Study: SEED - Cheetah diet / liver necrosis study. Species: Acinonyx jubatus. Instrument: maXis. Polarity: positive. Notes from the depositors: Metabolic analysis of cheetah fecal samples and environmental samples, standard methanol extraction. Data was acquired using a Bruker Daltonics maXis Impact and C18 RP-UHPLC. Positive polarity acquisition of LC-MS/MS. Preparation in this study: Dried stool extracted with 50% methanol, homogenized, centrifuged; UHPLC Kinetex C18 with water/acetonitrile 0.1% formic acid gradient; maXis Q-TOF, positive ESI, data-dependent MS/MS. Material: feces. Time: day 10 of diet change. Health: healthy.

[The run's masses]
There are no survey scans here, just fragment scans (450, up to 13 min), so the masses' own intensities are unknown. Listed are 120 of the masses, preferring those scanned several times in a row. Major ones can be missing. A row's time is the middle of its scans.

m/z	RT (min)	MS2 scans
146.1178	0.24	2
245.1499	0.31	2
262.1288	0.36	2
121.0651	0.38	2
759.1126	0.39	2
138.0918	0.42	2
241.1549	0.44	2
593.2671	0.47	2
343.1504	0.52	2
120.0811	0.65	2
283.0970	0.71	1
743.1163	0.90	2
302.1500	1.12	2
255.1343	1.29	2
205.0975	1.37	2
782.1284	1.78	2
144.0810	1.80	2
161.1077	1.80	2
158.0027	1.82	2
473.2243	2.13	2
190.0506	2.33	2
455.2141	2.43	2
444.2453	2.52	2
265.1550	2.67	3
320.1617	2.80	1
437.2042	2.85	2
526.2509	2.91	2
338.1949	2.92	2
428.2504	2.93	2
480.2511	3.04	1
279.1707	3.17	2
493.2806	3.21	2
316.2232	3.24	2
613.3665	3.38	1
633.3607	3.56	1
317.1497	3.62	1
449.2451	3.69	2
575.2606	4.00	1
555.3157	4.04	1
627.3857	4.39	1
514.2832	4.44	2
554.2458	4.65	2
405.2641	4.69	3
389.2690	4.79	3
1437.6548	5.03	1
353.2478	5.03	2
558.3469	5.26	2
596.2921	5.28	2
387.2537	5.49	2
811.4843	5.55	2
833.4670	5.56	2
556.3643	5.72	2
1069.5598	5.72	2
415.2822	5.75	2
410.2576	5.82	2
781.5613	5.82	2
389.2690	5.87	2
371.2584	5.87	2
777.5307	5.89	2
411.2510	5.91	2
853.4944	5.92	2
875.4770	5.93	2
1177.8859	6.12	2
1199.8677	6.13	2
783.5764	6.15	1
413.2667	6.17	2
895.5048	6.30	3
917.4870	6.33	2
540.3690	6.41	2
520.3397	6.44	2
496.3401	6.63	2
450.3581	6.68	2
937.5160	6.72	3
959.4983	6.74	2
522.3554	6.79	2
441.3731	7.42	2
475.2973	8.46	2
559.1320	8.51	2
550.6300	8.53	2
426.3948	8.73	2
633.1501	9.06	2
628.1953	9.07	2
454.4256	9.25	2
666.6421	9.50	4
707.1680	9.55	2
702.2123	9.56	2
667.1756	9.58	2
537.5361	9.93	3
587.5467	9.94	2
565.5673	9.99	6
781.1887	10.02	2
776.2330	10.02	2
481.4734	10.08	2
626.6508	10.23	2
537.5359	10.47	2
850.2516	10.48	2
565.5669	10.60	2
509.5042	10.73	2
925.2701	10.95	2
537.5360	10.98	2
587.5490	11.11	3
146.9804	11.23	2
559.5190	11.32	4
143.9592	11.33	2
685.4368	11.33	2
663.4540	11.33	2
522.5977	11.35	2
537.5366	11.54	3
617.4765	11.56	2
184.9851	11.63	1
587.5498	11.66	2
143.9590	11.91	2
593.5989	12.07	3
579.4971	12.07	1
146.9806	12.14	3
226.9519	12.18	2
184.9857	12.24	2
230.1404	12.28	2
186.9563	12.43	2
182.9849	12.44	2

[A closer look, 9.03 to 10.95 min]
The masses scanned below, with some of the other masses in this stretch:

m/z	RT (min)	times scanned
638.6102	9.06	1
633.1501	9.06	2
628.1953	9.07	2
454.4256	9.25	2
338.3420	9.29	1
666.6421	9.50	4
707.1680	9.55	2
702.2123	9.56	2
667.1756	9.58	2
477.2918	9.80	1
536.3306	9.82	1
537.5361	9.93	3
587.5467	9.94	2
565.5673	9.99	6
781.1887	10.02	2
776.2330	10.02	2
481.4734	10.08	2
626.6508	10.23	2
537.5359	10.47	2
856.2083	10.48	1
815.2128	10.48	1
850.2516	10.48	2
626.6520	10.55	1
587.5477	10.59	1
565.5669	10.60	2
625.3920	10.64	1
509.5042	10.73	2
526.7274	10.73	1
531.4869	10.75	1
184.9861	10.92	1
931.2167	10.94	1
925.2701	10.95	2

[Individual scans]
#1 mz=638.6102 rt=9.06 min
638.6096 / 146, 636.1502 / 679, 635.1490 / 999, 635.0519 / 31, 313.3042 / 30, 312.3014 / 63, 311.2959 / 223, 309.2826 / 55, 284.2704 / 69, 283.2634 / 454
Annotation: Ion formula probably C40H80NO4+. This scan alone may not settle the call. Much of the strong signal is not assigned to this ion.

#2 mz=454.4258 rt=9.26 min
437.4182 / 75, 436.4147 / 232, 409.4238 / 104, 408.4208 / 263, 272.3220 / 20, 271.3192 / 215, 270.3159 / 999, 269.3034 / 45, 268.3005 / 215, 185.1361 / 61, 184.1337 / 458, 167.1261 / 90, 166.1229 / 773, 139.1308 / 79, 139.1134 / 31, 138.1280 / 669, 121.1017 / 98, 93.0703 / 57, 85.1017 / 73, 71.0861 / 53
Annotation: Tentatively 10-(octadecylamino)-10-oxodecanoic acid, CCCCCCCCCCCCCCCCCCNC(=O)CCCCCCCCC(=O)O or a related isomer (C28H55NO3, [M+H]+). (p = 0.69).
Peak formulas, by exact mass: m/z 71.0861 C5H11+ | m/z 85.1017 C6H13+ | m/z 93.0703 C7H9+ | m/z 121.1017 C9H13+ | m/z 138.1280 C9H16N+ | m/z 166.1229 C10H16NO+ | m/z 184.1337 C10H18NO2+ | m/z 268.3005 C18H38N+ | m/z 270.3159 C18H40N+ | m/z 408.4208 C27H54NO+ | m/z 436.4147 C28H54NO2+

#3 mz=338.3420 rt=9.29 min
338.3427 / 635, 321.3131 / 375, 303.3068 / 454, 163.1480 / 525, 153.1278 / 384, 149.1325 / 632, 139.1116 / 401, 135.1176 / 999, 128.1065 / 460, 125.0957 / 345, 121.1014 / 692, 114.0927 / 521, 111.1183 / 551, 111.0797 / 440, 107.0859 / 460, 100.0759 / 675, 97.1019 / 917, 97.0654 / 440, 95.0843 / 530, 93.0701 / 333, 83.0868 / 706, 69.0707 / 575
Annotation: Likely formula C22H43NO ([M+H]+, ion C22H44NO+). (p = 0.95). Class: Fatty Acyls.
Peak formulas, by exact mass: m/z 69.0707 C5H9+ | m/z 93.0701 C7H9+ | m/z 97.0654 C6H9O+ | m/z 97.1019 C7H13+ | m/z 100.0759 C5H10NO+ | m/z 107.0859 C8H11+ | m/z 111.0797 C7H11O+ | m/z 121.1014 C9H13+ | m/z 125.0957 C8H13O+ | m/z 128.1065 C7H14NO+ | m/z 135.1176 C10H15+ | m/z 139.1116 C9H15O+ | m/z 149.1325 C11H17+ | m/z 153.1278 C10H17O+ | m/z 163.1480 C12H19+ | m/z 338.3427 C22H44NO+ precursor

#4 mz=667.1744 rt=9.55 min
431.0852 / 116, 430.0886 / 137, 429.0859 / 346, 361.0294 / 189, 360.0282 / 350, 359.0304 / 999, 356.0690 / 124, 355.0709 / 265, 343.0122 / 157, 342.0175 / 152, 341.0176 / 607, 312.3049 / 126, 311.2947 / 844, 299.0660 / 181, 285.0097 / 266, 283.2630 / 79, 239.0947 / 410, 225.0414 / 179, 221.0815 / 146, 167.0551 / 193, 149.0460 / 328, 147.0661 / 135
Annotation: Likely siloxane background ion. (p = 0.95)

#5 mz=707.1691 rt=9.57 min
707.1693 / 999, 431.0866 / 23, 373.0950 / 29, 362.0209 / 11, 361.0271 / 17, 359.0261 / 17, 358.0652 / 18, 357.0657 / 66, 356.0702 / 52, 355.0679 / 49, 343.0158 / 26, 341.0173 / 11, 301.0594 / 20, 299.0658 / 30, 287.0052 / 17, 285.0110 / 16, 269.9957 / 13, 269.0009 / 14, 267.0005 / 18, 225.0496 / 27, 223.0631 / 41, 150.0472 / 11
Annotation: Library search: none. No confident formula.

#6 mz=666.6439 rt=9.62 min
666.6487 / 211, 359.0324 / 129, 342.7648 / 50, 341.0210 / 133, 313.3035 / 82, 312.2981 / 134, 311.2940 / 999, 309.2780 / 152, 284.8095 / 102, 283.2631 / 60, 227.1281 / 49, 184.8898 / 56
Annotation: Likely siloxane background ion. This scan alone may not settle the call. (p = 0.88)

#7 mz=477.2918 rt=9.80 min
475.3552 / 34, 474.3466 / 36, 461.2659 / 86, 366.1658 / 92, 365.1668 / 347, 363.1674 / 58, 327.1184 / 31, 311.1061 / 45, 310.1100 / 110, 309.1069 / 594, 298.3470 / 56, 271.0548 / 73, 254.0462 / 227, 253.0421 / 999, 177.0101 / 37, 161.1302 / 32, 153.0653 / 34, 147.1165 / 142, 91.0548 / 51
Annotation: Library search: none. No confident formula. Low-mass fragments fit 147.1165 C11H15+, 91.0548 C7H7+.

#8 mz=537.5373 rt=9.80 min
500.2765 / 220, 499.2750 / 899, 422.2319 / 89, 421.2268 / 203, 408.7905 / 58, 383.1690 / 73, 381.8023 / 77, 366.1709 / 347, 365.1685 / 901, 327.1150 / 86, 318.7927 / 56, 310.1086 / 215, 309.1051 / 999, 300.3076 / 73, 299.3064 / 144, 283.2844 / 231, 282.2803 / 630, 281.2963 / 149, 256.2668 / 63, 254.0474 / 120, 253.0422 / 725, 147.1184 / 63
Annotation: Composition C34H69N2O2+; not identified further. Much of the strong signal is not assigned to this ion.

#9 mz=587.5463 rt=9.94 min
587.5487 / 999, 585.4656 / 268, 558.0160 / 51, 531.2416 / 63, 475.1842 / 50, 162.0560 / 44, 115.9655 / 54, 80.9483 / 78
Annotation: Composition C36H72N2NaO2+; not identified further. This ion alone may not settle the call.

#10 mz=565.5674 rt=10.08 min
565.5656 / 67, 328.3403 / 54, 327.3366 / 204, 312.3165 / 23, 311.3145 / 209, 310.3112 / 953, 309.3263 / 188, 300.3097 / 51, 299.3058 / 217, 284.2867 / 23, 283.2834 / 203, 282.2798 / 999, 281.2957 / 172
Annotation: [M+H]+ of C36H72N2O2; probably N-[2-(hexadecanoylamino)ethyl]octadecanamide, CCCCCCCCCCCCCCCCCC(=O)NCCNC(=O)CCCCCCCCCCCCCCC or a near isomer. (p = 0.73).
Peak formulas, by exact mass: m/z 281.2957 C18H37N2+ | m/z 282.2798 C18H36NO+ | m/z 299.3058 C18H39N2O+ | m/z 309.3263 C20H41N2+ | m/z 310.3112 C20H40NO+ | m/z 327.3366 C20H43N2O+ | m/z 565.5656 C36H73N2O2+ precursor

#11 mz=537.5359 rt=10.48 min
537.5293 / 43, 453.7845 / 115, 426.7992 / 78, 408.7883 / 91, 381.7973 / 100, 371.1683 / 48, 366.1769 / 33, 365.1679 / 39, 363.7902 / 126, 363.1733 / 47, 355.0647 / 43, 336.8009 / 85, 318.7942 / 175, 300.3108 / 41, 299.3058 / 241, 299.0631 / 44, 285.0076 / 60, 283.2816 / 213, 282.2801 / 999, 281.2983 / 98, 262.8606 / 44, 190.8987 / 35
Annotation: Tentatively N-[2-(hexadecanoylamino)ethyl]hexadecanamide, CCCCCCCCCCCCCCCC(=O)NCCNC(=O)CCCCCCCCCCCCCCC or a related isomer (C34H68N2O2, [M+H]+). (p = 0.64). Class: Fatty Acyls.
Peak formulas, by exact mass: m/z 282.2801 C18H36NO+ | m/z 299.3058 C18H39N2O+

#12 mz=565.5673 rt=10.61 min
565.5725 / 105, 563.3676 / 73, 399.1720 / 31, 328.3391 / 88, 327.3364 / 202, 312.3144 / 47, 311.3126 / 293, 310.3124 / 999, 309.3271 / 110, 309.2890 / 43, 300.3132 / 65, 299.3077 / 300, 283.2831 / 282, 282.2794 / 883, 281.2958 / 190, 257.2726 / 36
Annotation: [M+H]+ of C36H72N2O2; probably N-[2-(hexadecanoylamino)ethyl]octadecanamide, CCCCCCCCCCCCCCCCCC(=O)NCCNC(=O)CCCCCCCCCCCCCCC or a near isomer. (p = 0.73).
Peak formulas, by exact mass: m/z 281.2958 C18H37N2+ | m/z 282.2794 C18H36NO+ | m/z 309.3271 C20H41N2+ | m/z 310.3124 C20H40NO+ | m/z 327.3364 C20H43N2O+ | m/z 565.5725 C36H73N2O2+ precursor

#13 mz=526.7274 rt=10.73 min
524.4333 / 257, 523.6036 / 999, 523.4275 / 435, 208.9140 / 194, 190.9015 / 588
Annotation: Likely inorganic or metal-containing ion. (p = 0.80)

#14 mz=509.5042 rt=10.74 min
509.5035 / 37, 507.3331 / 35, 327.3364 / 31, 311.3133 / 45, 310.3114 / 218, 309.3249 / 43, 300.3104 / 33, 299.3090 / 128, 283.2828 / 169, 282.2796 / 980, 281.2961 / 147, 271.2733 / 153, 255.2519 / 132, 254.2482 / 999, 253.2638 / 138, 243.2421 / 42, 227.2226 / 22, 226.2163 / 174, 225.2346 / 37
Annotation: Tentatively N-[2-(tetradecanoylamino)ethyl]hexadecanamide, CCCCCCCCCCCCCCCC(=O)NCCNC(=O)CCCCCCCCCCCCC or a related isomer (C32H64N2O2, [M+H]+). (p = 0.50). Class: Fatty Acyls.
Peak formulas, by exact mass: m/z 226.2163 C14H28NO+ | m/z 253.2638 C16H33N2+ | m/z 254.2482 C16H32NO+ | m/z 281.2961 C18H37N2+ | m/z 282.2796 C18H36NO+ | m/z 310.3114 C20H40NO+ | m/z 509.5035 C32H65N2O2+ precursor

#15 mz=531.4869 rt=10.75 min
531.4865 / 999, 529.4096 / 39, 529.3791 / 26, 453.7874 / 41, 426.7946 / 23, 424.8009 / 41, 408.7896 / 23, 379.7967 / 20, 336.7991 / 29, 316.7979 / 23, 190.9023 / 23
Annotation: Comes out with scan 14, and together they fit one molecule, C32H64N2O2, as [M+H]+ there and [M+Na]+ here. So this ion is probably C32H64N2NaO2+.

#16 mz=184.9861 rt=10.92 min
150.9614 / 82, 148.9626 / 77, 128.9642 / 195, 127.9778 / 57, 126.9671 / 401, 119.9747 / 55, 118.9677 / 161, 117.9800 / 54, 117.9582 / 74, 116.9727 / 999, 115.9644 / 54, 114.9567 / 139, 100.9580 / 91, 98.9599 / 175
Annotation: Likely inorganic or metal-containing ion. (p = 0.80)

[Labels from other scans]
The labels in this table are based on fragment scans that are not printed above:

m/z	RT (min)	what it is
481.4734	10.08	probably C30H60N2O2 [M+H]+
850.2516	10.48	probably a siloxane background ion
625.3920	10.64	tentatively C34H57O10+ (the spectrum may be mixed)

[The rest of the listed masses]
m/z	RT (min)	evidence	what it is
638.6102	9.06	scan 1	tentatively C40H80NO4+ (the spectrum may be mixed)
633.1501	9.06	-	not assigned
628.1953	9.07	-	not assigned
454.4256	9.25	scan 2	tentatively 10-(octadecylamino)-10-oxodecanoic acid or an isomer, C28H55NO3 [M+H]+, usually a lab contaminant
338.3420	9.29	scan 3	probably C22H43NO [M+H]+
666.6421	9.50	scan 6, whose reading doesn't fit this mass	not assigned
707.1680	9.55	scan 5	not assigned
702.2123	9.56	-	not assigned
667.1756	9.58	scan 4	probably a siloxane background ion
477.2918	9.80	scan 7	not assigned
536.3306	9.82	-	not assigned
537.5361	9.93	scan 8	probably C34H69N2O2+ (the spectrum may be mixed)
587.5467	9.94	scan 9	probably C36H72N2NaO2+
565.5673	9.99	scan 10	likely N-[2-(hexadecanoylamino)ethyl]octadecanamide or an isomer, C36H72N2O2 [M+H]+, usually a lab contaminant
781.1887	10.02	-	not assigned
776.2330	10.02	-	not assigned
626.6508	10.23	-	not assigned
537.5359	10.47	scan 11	tentatively N-[2-(hexadecanoylamino)ethyl]hexadecanamide or an isomer, C34H68N2O2 [M+H]+, usually a lab contaminant
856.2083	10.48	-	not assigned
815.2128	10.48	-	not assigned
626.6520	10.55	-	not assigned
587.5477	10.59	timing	probably [M+Na]+ of the molecule that gives 565.5669 (likely N-[2-(hexadecanoylamino)ethyl]octadecanamide or an isomer), usually a lab contaminant
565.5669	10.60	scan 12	likely N-[2-(hexadecanoylamino)ethyl]octadecanamide or an isomer, C36H72N2O2 [M+H]+, usually a lab contaminant
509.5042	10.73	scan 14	tentatively N-[2-(tetradecanoylamino)ethyl]hexadecanamide or an isomer, C32H64N2O2 [M+H]+, usually a lab contaminant
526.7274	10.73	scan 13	probably an inorganic or metal-containing ion
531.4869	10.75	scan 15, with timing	probably [M+Na]+ of the molecule that gives 509.5042 (C32H64N2O2), usually a lab contaminant
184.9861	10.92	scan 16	probably an inorganic or metal-containing ion
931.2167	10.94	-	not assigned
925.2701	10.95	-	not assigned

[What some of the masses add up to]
- At 10.60 min, 2 masses probably come from one molecule, likely N-[2-(hexadecanoylamino)ethyl]octadecanamide or an isomer (C36H72N2O2), usually a lab contaminant: 565.5669 [M+H]+ and 587.5477 [M+Na]+.
- At 10.73 min, 2 masses probably come from one molecule, tentatively N-[2-(tetradecanoylamino)ethyl]hexadecanamide or an isomer (C32H64N2O2), usually a lab contaminant: 509.5042 [M+H]+ and 531.4869 [M+Na]+.